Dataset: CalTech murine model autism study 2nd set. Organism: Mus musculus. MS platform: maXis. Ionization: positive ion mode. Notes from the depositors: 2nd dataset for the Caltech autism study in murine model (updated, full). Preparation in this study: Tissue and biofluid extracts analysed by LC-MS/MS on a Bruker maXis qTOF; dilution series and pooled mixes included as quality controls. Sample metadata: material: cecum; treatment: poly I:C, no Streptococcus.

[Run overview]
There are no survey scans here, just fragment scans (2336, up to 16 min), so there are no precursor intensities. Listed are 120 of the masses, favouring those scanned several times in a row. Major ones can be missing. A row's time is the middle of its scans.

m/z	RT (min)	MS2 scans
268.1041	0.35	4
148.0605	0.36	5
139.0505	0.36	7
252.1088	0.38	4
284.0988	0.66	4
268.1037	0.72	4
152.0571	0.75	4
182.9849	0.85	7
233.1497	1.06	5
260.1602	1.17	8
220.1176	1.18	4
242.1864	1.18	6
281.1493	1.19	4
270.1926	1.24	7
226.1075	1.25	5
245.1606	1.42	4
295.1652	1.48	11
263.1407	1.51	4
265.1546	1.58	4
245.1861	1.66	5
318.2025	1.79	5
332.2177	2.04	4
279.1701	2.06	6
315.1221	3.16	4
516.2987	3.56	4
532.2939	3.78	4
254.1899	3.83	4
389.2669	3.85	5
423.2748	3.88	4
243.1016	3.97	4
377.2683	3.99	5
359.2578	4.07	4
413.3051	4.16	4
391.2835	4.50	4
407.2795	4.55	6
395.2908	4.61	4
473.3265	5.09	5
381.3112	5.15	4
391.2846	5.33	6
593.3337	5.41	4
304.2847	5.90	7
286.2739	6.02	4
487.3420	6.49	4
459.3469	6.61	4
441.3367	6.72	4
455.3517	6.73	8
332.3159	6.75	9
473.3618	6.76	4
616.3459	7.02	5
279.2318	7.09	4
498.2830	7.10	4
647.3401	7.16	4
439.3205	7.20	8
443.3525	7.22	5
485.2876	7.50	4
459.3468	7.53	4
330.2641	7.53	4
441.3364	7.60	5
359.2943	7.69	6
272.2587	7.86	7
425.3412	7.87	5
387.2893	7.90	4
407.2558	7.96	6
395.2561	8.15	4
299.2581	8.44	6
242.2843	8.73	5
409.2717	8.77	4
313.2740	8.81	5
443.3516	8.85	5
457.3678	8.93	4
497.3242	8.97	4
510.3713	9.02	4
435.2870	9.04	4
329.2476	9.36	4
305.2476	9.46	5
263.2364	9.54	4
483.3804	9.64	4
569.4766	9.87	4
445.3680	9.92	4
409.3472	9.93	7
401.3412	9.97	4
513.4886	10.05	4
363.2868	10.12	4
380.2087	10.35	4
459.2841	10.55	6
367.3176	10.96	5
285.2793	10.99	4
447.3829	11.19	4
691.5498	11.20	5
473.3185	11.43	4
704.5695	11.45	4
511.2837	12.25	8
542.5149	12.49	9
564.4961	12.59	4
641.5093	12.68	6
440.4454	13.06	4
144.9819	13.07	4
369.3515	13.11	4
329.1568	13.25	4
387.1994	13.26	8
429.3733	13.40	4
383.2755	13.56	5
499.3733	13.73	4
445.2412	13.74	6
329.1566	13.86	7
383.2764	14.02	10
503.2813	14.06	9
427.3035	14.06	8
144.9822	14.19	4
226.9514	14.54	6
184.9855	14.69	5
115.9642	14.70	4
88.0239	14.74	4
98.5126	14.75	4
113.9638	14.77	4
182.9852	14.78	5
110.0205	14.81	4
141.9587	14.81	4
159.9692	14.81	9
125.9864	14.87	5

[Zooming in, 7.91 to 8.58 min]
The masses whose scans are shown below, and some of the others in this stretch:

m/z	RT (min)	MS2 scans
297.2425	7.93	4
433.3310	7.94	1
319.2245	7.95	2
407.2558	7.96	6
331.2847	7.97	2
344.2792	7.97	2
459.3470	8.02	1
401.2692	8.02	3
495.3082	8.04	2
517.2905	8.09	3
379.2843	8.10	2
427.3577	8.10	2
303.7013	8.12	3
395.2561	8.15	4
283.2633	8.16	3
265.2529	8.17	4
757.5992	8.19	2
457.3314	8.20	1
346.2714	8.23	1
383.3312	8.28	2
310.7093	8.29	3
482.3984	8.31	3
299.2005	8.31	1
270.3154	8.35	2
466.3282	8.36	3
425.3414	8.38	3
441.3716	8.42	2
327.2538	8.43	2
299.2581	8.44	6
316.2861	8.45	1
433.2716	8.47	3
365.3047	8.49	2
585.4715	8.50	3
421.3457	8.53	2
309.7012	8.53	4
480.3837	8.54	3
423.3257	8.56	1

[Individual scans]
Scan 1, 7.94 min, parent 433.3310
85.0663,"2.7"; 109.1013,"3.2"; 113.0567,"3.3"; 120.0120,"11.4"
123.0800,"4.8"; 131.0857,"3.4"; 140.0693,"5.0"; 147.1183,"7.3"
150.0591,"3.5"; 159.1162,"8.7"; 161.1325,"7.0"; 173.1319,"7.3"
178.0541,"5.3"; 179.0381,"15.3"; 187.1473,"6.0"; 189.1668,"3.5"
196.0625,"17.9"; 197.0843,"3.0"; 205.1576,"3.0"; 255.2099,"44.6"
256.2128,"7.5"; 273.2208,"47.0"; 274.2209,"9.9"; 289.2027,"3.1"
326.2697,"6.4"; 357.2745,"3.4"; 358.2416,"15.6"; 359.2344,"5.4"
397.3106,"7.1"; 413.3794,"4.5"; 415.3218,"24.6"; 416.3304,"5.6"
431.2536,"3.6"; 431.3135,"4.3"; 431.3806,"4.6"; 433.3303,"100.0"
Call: Likely formula C27H44O4 ([M+H]+, ion C27H45O4+).
Fragment ions: m/z 109.1013 C8H13+; m/z 123.0800 C8H11O+; m/z 131.0857 C10H11+; m/z 159.1162 C12H15+; m/z 161.1325 C12H17+; m/z 173.1319 C13H17+; m/z 187.1473 C14H19+; m/z 255.2099 C19H27+; m/z 273.2208 C19H29O+; m/z 397.3106 C27H41O2+ loss of 2 H2O; m/z 415.3218 C27H43O3+ loss of H2O; m/z 416.3304 C27H44O3+•; m/z 433.3303 C27H45O4+ (precursor)

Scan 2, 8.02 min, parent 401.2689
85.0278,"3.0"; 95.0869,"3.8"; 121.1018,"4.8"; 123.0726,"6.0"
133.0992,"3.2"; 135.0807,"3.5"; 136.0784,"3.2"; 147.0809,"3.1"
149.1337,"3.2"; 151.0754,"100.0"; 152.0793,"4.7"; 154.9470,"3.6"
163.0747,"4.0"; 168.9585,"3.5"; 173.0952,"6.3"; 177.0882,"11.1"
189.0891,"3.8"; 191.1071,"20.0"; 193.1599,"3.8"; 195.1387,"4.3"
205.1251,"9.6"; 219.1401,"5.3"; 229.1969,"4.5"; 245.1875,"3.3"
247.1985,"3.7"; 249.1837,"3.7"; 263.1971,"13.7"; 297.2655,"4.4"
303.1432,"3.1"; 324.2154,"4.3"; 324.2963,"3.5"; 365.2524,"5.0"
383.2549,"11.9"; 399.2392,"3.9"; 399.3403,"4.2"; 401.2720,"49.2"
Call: Likely formula C25H36O4 ([M+H]+, ion C25H37O4+).
Candidates for C25H36O4 [M+H]+, with the chance of each: 11'-carboxy-gamma-tocotrienol, CC(=CCCC1(C)CCc2cc(O)c(C)c(C)c2O1)CCC=C(C)CCC(=O)O: 43%; something else: 57%
Fragment ions: m/z 121.1018 C9H13+; m/z 151.0754 C9H11O2+; m/z 163.0747 C10H11O2+; m/z 173.0952 C12H13O+; m/z 191.1071 C12H15O2+; m/z 195.1387 C12H19O2+; m/z 401.2720 C25H37O4+ (precursor)

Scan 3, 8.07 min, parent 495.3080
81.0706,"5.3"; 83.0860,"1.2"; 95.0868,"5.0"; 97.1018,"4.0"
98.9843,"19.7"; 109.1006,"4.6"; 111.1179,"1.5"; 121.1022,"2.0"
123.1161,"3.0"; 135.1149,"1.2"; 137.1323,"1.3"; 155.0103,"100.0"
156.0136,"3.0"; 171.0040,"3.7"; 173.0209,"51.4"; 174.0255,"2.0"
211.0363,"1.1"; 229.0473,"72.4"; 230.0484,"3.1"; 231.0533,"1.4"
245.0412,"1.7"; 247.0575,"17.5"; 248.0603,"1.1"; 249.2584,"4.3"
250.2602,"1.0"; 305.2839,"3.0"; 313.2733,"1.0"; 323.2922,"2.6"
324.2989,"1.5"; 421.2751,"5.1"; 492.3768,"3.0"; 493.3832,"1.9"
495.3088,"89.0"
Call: Probably LPG O-18:2, C24H47O8P, as [M+H]+.
Fragment ions: m/z 81.0706 C6H9+; m/z 98.9843 H4O4P+; m/z 109.1006 C8H13+; m/z 155.0103 C3H8O5P+; m/z 173.0209 C3H10O6P+; m/z 229.0473 C6H14O7P+; m/z 247.0575 C6H16O8P+; m/z 249.2584 C18H33+; m/z 495.3088 C24H48O8P+ (precursor)

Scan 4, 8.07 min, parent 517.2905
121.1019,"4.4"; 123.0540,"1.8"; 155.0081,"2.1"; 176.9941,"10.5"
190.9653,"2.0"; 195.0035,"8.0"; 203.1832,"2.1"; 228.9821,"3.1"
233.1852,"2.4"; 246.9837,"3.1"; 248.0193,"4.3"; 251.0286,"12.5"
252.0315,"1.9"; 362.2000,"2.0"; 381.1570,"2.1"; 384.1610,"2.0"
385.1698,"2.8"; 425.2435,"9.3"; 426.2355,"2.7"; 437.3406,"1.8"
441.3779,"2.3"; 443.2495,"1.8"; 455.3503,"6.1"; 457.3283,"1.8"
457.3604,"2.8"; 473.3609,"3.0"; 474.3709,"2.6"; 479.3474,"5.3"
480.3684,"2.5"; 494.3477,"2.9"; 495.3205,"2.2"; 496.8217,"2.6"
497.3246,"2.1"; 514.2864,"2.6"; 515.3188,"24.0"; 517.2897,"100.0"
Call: Elutes with scan 3, and the two masses fit one molecule, C24H47O8P, as [M+H]+ there and [M+Na]+ here. So this ion is probably C24H47NaO8P+.

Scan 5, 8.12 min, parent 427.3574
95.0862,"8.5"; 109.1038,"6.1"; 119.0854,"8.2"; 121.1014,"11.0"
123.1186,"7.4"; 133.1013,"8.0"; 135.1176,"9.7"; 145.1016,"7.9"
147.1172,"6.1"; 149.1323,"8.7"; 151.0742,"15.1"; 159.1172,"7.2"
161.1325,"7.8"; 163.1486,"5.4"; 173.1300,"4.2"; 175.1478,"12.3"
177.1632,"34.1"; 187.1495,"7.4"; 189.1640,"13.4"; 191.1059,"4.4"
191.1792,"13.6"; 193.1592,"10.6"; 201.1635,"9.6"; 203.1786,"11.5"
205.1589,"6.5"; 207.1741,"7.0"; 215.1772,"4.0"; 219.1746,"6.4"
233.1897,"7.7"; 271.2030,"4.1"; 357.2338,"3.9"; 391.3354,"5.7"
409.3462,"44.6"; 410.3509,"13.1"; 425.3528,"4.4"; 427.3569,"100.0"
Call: Ion formula C29H47O2+; adduct and structure open.
Fragment ions: m/z 95.0862 C7H11+; m/z 119.0854 C9H11+; m/z 121.1014 C9H13+; m/z 133.1013 C10H13+; m/z 135.1176 C10H15+; m/z 145.1016 C11H13+; m/z 147.1172 C11H15+; m/z 149.1323 C11H17+; m/z 159.1172 C12H15+; m/z 161.1325 C12H17+; m/z 163.1486 C12H19+; m/z 175.1478 C13H19+; m/z 177.1632 C13H21+; m/z 189.1640 C14H21+; m/z 191.1059 C12H15O2+; m/z 191.1792 C14H23+; m/z 193.1592 C13H21O+; m/z 201.1635 C15H21+; m/z 203.1786 C15H23+; m/z 205.1589 C14H21O+; m/z 207.1741 C14H23O+; m/z 219.1746 C15H23O+; m/z 233.1897 C16H25O+; m/z 391.3354 C29H43+ loss of 2 H2O; m/z 409.3462 C29H45O+ loss of H2O

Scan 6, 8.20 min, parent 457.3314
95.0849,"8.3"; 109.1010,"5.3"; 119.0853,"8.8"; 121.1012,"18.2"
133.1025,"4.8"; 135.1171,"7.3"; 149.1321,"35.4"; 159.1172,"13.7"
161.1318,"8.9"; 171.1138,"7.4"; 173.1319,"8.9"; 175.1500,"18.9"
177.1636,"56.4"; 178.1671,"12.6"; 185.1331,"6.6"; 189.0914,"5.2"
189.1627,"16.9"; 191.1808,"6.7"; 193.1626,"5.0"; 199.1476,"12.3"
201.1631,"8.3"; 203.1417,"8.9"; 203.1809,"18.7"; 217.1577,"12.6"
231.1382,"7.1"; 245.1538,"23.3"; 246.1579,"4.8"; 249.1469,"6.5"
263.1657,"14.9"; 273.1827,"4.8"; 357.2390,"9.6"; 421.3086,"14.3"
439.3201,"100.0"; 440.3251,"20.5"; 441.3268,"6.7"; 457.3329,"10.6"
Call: Ion formula C29H45O4+; adduct and structure open.
Candidates for C29H44O4 [M+H]+, with the chance of each: CC(C)=CCCC1=C2C(CC3(C)C2CC(O)C2C4(C)CCC(O)C(C)C4CCC23C)OC1=O: 10%; CC1C(O)CCC2(C)C1CCC1(C)C2C(=O)C=C2C3CC(C)(C(=O)O)CCC3(C)CCC21C: 7%; something else: 83%
Fragment ions: m/z 95.0849 C7H11+; m/z 109.1010 C8H13+; m/z 119.0853 C9H11+; m/z 121.1012 C9H13+; m/z 135.1171 C10H15+; m/z 149.1321 C11H17+; m/z 159.1172 C12H15+; m/z 161.1318 C12H17+; m/z 173.1319 C13H17+; m/z 177.1636 C13H21+; m/z 185.1331 C14H17+; m/z 189.0914 C12H13O2+; m/z 199.1476 C15H19+; m/z 201.1631 C15H21+; m/z 231.1382 C15H19O2+; m/z 245.1538 C16H21O2+; m/z 421.3086 C29H41O2+ loss of 2 H2O; m/z 439.3201 C29H43O3+ loss of H2O; m/z 457.3329 C29H45O4+ (precursor)

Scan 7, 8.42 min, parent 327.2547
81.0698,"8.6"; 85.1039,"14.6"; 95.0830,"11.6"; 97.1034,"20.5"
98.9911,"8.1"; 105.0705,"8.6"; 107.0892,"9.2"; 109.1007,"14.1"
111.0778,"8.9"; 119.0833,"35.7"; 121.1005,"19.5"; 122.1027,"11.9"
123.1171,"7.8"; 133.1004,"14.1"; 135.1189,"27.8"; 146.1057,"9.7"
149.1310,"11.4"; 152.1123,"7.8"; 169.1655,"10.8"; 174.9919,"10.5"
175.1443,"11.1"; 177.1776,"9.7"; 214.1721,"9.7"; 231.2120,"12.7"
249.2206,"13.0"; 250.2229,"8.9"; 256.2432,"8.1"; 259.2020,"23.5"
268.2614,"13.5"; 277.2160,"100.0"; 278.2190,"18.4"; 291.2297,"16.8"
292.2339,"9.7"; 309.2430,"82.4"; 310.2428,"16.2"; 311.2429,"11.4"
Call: By mass alone: 123.1171 C9H15+, 109.1007 C8H13+, 105.0705 C8H9+, 81.0698 C6H9+.

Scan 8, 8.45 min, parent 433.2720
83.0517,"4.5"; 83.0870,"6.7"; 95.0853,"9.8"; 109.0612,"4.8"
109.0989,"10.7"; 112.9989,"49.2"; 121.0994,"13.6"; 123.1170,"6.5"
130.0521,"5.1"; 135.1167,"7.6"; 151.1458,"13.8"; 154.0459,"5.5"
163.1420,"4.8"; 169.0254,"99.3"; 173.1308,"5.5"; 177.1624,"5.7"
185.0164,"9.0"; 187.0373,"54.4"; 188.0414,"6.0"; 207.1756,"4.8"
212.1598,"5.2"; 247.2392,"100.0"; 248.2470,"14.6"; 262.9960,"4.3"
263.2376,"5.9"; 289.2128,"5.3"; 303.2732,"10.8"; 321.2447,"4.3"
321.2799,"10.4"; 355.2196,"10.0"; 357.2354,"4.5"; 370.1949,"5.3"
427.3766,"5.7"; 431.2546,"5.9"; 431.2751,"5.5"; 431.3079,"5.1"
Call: By mass alone: 135.1167 C10H15+, 123.1170 C9H15+, 95.0853 C7H11+.

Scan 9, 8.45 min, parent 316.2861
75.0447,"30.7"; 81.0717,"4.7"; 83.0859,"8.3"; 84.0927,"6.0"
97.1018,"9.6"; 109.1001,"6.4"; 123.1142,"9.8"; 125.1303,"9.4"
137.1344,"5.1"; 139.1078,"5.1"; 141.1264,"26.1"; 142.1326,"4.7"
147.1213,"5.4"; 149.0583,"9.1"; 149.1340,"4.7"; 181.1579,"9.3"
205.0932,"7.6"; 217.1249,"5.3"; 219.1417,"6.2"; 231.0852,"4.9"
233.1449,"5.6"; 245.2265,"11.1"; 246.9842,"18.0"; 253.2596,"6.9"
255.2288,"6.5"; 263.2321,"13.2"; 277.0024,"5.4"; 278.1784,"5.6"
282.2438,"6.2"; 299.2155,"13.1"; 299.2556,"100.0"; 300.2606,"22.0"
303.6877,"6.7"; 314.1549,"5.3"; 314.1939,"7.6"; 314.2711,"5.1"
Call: By mass alone: 97.1018 C7H13+, 83.0859 C6H11+, 75.0447 C3H7O2+.

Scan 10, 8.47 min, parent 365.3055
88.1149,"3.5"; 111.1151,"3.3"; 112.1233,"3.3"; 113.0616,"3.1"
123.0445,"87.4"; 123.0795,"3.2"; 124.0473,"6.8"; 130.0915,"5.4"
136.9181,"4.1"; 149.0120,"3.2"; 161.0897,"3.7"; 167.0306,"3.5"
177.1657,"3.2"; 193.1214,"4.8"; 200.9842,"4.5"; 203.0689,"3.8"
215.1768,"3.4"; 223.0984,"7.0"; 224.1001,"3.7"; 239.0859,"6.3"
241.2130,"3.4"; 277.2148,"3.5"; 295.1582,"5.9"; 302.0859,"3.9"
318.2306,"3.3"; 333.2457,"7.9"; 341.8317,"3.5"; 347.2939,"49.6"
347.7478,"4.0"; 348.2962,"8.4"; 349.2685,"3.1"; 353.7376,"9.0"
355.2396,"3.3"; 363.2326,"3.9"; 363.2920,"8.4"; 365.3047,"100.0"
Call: Likely formula C23H40O3 ([M+H]+, ion C23H41O3+).
Fragment ions: m/z 123.0445 C7H7O2+; m/z 193.1214 C12H17O2+; m/z 347.2939 C23H39O2+ loss of H2O; m/z 365.3047 C23H41O3+ (precursor)

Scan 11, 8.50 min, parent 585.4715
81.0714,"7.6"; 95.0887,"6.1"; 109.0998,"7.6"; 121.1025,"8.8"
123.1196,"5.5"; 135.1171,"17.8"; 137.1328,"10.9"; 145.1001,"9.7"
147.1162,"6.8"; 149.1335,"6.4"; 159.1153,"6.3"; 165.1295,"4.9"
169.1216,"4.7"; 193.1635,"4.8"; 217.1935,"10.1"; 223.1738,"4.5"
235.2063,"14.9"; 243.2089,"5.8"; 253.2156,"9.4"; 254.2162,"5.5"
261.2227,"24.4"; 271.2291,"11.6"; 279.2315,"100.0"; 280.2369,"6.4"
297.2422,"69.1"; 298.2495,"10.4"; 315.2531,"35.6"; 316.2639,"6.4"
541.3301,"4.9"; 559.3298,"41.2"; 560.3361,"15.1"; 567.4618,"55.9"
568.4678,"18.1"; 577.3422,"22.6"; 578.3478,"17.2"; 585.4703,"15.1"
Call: Best ion formula, uncertain: C34H65O7+.
Fragment ions: m/z 135.1171 C10H15+; m/z 137.1328 C10H17+; m/z 147.1162 C11H15+; m/z 149.1335 C11H17+; m/z 169.1216 C10H17O2+; m/z 235.2063 C16H27O+; m/z 253.2156 C16H29O2+; m/z 279.2315 C18H31O2+; m/z 297.2422 C18H33O3+; m/z 315.2531 C18H35O4+; m/z 567.4618 C34H63O6+ loss of H2O; m/z 585.4703 C34H65O7+ (precursor)

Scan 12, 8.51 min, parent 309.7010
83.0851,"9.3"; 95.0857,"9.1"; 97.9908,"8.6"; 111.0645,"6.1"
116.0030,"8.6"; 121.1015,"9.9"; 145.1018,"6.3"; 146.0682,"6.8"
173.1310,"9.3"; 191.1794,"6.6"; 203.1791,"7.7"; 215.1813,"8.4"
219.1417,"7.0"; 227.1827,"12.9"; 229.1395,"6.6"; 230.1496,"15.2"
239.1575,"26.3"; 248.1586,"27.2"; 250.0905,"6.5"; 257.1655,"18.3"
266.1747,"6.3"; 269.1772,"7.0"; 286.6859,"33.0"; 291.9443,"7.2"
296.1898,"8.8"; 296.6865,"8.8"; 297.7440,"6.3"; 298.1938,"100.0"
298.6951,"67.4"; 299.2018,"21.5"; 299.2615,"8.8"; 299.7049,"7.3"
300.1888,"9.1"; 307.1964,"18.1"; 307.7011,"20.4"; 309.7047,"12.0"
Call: By mass alone: 95.0857 C7H11+, 83.0851 C6H11+.

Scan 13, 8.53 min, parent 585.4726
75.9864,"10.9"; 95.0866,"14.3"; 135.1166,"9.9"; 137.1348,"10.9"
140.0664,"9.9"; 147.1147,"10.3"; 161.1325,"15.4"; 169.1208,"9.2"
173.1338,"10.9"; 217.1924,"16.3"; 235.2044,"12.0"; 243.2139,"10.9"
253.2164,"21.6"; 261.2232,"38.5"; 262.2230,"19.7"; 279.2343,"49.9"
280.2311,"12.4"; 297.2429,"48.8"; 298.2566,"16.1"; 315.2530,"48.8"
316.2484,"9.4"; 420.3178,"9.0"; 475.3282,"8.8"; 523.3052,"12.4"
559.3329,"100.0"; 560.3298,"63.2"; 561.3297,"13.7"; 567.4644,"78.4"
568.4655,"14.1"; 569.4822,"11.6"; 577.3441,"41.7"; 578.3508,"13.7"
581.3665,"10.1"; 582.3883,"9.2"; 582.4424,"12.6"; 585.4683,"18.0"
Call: Best ion formula, uncertain: C34H65O7+. A better scan would help confirm this.

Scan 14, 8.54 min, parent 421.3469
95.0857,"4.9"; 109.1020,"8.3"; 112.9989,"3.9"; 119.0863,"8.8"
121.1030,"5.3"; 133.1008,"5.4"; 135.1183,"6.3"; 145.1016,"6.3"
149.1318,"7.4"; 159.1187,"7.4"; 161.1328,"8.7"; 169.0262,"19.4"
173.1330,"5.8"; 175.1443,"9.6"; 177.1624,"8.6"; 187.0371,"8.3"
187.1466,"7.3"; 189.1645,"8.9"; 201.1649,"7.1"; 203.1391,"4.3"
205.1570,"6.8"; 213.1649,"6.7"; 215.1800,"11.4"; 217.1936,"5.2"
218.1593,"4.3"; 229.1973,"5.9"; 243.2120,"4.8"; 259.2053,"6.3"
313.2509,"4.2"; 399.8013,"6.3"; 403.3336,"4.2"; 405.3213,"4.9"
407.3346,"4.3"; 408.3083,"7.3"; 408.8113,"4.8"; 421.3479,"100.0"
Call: Ion formula C30H45O+; adduct and structure open. A better scan would help confirm this.

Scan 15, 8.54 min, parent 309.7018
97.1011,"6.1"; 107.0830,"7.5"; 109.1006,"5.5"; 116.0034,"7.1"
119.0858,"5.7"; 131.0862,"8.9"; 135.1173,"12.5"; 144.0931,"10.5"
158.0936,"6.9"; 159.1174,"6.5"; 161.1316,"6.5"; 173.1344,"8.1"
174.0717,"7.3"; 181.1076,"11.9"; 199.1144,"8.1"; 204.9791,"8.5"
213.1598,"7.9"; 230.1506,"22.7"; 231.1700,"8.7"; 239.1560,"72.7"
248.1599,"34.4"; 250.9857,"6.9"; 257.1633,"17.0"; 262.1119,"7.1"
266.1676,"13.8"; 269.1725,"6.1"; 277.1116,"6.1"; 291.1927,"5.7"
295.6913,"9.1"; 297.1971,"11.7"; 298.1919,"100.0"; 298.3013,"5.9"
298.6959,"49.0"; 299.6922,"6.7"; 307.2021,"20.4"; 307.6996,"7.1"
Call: By mass alone: 109.1006 C8H13+, 97.1011 C7H13+.

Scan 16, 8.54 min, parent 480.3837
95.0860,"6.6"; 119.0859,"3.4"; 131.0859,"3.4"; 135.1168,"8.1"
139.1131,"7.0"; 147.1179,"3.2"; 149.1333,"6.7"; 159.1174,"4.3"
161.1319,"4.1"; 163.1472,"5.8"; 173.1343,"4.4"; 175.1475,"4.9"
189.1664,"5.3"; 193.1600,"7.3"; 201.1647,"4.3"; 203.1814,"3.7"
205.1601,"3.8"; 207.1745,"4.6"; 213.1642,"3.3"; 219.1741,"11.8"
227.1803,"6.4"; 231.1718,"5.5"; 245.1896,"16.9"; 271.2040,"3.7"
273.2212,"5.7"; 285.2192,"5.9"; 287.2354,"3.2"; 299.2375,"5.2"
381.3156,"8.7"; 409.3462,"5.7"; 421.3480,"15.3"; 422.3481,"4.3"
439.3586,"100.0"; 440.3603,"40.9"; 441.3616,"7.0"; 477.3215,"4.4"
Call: By mass alone: 135.1168 C10H15+, 95.0860 C7H11+.

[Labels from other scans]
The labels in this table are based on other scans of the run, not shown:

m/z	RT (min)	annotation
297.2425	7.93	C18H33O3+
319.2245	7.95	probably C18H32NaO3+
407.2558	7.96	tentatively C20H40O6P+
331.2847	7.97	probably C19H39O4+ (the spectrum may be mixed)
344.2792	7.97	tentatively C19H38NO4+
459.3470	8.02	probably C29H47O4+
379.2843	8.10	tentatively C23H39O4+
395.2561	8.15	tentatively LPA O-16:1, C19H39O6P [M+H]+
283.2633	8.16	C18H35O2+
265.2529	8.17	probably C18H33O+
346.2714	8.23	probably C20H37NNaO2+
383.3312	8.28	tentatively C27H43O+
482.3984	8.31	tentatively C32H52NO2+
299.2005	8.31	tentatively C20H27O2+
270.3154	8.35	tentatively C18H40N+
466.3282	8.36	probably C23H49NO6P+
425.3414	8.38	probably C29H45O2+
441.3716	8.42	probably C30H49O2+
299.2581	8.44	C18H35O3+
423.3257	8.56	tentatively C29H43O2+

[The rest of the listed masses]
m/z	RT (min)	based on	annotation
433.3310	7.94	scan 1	probably C27H44O4 [M+H]+
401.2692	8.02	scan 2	probably C25H36O4 [M+H]+
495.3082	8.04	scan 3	likely LPG O-18:2, C24H47O8P [M+H]+
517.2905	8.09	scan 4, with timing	probably [M+Na]+ of the molecule that gives 495.3082 (likely LPG O-18:2)
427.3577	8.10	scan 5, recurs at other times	C29H47O2+ (perhaps background, or a peak's tail)
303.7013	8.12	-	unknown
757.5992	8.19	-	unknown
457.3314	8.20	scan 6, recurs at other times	C29H45O4+ (perhaps background, or a peak's tail)
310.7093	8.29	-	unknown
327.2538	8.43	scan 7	unknown
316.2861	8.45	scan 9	unknown
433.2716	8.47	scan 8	unknown
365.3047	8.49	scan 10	probably C23H40O3 [M+H]+
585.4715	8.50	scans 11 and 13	tentatively C34H65O7+
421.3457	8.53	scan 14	probably C30H45O+
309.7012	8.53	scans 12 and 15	unknown
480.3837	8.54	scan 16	unknown

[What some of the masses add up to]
- At 8.04 min, 2 masses probably come from one molecule, likely LPG O-18:2 (C24H47O8P): 495.3082 [M+H]+ and 517.2905 [M+Na]+.